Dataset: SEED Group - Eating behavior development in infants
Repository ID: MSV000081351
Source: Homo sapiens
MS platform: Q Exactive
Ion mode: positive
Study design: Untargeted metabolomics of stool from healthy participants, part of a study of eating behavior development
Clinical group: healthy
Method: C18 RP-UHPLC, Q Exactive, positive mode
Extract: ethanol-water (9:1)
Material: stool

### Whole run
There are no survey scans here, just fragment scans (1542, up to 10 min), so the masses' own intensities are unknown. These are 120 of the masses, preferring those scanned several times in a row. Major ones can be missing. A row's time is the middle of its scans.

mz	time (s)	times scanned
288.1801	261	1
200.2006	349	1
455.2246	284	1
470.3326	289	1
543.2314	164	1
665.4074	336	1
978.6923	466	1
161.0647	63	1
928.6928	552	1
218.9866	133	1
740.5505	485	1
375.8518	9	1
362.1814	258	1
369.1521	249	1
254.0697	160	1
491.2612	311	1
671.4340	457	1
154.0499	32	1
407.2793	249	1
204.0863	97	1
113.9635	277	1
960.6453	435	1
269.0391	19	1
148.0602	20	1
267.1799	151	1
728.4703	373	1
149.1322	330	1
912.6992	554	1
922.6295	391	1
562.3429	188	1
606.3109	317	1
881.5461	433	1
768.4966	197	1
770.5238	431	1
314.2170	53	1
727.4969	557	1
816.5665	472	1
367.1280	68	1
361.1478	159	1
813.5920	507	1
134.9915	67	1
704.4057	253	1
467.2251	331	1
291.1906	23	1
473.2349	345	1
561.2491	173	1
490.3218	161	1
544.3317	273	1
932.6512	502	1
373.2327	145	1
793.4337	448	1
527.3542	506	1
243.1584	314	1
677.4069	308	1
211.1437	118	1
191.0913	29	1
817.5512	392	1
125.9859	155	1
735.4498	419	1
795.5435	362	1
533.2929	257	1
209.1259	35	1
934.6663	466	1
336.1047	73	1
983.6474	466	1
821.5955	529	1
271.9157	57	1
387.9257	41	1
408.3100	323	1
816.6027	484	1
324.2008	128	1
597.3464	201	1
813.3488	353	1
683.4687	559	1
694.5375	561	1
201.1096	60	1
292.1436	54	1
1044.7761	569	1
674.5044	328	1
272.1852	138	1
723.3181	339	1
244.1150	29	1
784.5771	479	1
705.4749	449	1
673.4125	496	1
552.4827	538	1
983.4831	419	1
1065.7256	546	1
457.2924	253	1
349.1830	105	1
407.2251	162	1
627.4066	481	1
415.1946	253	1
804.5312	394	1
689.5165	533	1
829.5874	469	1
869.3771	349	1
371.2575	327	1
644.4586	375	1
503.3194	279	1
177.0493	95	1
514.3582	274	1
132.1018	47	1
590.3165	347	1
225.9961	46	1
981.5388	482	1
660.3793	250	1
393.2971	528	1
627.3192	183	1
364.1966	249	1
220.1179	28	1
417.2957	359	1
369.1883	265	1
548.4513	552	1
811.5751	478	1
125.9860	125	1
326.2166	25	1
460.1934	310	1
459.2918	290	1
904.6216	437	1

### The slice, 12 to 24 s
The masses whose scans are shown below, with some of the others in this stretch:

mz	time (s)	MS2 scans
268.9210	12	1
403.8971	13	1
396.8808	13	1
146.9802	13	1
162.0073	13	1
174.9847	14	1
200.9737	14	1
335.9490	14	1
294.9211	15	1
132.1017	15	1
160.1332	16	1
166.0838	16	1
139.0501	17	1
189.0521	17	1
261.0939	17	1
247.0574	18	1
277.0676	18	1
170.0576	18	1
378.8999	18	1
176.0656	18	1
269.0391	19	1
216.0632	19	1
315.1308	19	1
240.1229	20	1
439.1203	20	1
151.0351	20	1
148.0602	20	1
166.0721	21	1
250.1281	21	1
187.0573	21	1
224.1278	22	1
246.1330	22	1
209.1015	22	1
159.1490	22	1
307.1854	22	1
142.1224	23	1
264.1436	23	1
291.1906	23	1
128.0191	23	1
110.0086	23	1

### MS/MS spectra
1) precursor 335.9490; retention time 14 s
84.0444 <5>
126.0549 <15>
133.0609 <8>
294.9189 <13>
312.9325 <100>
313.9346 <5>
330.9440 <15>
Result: Likely inorganic or metal-containing ion. This scan alone may not settle the call. (p = 0.78)

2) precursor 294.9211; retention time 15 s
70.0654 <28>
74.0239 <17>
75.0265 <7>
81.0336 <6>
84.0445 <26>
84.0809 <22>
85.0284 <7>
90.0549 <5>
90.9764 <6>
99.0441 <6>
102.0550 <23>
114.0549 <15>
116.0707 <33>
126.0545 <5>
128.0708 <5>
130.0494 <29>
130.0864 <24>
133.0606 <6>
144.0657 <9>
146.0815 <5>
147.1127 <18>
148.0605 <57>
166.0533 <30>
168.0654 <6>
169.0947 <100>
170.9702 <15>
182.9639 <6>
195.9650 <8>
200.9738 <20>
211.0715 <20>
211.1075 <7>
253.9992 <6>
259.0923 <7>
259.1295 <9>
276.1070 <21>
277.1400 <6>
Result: Likely inorganic or metal-containing ion. This scan alone may not settle the call. (p = 0.74)

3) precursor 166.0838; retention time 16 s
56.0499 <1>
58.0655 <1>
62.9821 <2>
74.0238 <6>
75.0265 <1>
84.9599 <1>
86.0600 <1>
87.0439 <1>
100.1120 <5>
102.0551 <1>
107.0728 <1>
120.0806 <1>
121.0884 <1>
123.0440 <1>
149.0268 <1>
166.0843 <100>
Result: Composition C7H13NNaO2+; not identified further. Another ion of the same compound would help confirm this.

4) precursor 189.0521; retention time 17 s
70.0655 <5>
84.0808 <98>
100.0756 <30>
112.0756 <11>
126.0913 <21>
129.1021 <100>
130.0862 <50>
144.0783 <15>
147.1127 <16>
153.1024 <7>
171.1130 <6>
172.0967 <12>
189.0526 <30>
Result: By mass alone: 112.0756 C6H10NO+, 100.0756 C5H10NO+, 84.0808 C5H10N+.

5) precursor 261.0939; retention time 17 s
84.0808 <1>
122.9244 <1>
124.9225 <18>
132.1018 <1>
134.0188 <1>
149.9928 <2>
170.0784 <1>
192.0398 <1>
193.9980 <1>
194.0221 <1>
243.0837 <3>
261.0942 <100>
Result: Precursor loses H2O to 243.0837.

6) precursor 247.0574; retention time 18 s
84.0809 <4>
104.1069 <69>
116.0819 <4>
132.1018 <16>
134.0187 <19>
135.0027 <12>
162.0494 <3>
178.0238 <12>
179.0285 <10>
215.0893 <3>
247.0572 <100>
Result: Ion formula probably C8H16KO6+. Another ion of the same compound would help confirm this.

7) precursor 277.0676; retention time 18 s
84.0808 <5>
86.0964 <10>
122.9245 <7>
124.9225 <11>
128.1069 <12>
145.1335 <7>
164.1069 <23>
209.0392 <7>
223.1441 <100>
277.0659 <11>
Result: Ion formula probably C12H14NaO6+. Another ion of the same compound would help confirm this. Much of the strong signal is not assigned to this ion.

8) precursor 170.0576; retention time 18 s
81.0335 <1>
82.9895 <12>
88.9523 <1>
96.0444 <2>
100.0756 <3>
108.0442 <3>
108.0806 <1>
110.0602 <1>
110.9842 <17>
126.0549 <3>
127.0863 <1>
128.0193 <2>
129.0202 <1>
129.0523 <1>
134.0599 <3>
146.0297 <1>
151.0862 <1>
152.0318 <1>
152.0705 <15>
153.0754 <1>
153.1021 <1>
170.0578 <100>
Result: Precursor loses C3H9N to 110.9842. Likely formula C6H13NO2 ([M+K]+, ion C6H13KNO2+). Another ion of the same compound would help confirm this. (p = 0.78)

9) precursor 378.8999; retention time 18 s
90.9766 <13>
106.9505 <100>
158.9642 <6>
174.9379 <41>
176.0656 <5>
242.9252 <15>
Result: Likely inorganic or metal-containing ion. (p = 0.80)

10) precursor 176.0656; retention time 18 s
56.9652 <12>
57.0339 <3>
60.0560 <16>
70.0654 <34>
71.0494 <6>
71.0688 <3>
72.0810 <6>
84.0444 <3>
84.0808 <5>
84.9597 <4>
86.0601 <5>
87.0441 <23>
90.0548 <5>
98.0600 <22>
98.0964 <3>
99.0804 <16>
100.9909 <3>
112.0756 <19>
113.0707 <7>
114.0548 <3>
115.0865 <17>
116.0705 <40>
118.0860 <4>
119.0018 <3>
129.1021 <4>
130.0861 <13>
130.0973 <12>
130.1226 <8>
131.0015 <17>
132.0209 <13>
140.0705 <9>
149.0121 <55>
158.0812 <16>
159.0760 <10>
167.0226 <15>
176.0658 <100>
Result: Comes out with scan 8, and the two masses fit one molecule, C6H13NO2, as [M+K]+ there and [M+2Na-H]+ here. Going by this scan only: By mass alone: 113.0707 C5H9N2O+, 98.0600 C5H8NO+, 90.0548 C3H8NO2+.

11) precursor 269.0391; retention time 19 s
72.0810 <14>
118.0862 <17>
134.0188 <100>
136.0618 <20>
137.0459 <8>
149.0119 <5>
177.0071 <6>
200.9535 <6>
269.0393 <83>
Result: Ranked ion formulas (unconfirmed): C8H11F2N2O4S+ 1.00. If right, neutral C8H10F2N2O4S, [M+H]+.

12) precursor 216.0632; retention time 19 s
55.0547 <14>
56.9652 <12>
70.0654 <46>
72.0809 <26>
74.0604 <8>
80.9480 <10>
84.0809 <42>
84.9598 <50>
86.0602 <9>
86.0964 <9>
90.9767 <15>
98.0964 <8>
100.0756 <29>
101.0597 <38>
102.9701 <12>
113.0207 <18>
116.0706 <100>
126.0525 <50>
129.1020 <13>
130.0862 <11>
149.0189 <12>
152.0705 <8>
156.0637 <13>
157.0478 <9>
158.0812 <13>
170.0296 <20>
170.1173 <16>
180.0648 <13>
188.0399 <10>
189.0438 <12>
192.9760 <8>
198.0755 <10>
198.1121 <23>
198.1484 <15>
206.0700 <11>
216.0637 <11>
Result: Ion formula probably C5H15NO6P+. The call may need more than this one scan.

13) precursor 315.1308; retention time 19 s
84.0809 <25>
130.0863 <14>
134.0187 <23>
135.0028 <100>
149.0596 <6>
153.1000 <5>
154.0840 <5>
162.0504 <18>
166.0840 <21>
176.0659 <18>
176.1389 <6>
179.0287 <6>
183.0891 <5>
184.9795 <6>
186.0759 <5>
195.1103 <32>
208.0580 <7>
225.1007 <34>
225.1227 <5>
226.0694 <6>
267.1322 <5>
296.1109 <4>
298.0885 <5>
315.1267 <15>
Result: Ion formula probably C15H20N2NaO4+. This scan alone may not settle the call.

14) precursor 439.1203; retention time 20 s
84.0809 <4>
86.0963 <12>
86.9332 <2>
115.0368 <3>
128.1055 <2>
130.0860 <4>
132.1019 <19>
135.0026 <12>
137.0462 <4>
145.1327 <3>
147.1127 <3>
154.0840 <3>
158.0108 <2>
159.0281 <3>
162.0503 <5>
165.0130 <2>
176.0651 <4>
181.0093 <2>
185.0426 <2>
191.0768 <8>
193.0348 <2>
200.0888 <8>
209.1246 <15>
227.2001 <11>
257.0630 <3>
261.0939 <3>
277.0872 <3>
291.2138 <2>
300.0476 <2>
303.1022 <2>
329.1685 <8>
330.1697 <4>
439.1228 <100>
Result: By mass alone: 147.1127 C6H15N2O2+, 132.1019 C6H14NO2+, 86.0963 C5H12N+, 84.0809 C5H10N+.

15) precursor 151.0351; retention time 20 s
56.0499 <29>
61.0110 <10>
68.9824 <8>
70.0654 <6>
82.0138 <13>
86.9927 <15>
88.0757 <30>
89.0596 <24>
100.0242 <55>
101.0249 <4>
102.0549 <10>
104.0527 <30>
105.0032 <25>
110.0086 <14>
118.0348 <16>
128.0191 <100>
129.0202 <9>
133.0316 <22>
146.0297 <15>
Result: Probably not a sample metabolite as such: magnesium adduct ion, MgC5H7N2O2+. This scan alone may not settle the call. (p = 0.77)

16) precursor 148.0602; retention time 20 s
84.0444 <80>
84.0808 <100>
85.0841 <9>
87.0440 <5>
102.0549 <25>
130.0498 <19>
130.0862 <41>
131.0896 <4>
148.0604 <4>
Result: Precursor loses H2O to 130.0498, CH2O2 to 102.0549, CH2O2 + H2O to 84.0444. glutamic acid, NC(CCC(=O)O)C(=O)O; C5H9NO4, [M+H]+. No standard was run.

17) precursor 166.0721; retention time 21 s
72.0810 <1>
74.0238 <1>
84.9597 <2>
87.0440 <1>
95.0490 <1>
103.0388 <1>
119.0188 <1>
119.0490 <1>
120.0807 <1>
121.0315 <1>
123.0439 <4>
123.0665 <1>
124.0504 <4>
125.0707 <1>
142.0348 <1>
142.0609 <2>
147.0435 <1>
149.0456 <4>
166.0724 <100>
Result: Precursor loses NH3 to 149.0456, HNCO to 123.0665. Assigned ions: 149.0456 C6H5N4O+, 124.0504 C5H6N3O+, 123.0665 C5H7N4+. Likely formula C6H7N5O ([M+H]+, ion C6H8N5O+).

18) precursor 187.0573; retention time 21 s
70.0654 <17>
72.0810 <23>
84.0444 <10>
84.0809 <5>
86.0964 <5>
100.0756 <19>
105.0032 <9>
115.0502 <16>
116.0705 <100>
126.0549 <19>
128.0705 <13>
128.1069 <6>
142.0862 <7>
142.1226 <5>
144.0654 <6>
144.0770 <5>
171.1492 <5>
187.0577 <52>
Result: By mass alone: 115.0502 C4H7N2O2+, 84.0444 C4H6NO+.

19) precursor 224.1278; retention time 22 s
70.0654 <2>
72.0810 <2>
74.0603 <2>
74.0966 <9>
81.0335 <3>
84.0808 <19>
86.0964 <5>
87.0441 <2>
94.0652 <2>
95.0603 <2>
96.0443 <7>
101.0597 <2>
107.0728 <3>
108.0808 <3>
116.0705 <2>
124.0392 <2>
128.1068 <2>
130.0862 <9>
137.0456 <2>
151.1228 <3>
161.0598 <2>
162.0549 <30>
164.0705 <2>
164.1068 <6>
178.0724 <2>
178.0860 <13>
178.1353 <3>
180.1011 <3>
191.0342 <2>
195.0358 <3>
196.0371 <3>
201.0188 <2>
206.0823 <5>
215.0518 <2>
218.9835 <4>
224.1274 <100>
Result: Precursor loses C2H6O to 178.0860, C2H4O2 to 164.1068. Fragments: 162.0549 C9H8NO2+, 84.0808 C5H10N+. Ion formula probably C12H18NO3+. (p = 0.84)

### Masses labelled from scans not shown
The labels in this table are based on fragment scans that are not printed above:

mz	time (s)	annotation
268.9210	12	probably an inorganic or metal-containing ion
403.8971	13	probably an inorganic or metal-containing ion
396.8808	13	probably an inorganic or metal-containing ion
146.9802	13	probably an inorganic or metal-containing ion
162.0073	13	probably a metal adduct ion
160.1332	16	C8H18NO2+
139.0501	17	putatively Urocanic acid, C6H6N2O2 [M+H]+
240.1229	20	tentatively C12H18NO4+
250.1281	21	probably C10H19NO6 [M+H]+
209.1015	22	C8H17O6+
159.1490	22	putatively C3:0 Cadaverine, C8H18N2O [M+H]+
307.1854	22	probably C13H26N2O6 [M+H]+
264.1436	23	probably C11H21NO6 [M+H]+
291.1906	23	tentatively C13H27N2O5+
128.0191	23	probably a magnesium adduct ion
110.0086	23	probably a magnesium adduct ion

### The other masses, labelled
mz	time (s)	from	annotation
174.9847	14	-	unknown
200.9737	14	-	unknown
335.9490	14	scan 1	probably an inorganic or metal-containing ion
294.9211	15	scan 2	probably an inorganic or metal-containing ion
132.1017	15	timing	probably [M+H]+ of the molecule that gives 170.0576 (C6H13NO2)
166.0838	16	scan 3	probably C7H13NNaO2+
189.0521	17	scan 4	unknown
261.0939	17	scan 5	unknown
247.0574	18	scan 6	tentatively C8H16KO6+
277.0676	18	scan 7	tentatively C12H14NaO6+ (the spectrum may be mixed)
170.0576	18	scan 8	probably C6H13NO2 [M+K]+
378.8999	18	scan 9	probably an inorganic or metal-containing ion
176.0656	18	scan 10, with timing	probably [M+2Na-H]+ of the molecule that gives 170.0576 (C6H13NO2)
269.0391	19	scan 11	unknown
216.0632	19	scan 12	tentatively C5H15NO6P+
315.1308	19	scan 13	tentatively C15H20N2NaO4+
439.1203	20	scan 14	unknown
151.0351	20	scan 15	probably a magnesium adduct ion
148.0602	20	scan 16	likely glutamic acid, C5H9NO4 [M+H]+
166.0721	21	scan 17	probably C6H7N5O [M+H]+
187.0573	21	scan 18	unknown
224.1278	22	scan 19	tentatively C12H18NO3+
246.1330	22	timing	probably [M+H-H2O]+ of the molecule that gives 264.1436 (C11H21NO6)
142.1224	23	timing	probably [M+H-NH3]+ of the molecule that gives 159.1490 (putatively C3:0 Cadaverine)

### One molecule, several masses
- At 18 s, 3 masses probably come from one molecule, C6H13NO2: 170.0576 [M+K]+, 132.1017 [M+H]+ and 176.0656 [M+2Na-H]+.
- At 22 s, 2 masses probably come from one molecule, putatively C3:0 Cadaverine (C8H18N2O): 159.1490 [M+H]+ and 142.1224 [M+H-NH3]+.
- At 23 s, 2 masses probably come from one molecule, C11H21NO6: 264.1436 [M+H]+ and 246.1330 [M+H-H2O]+.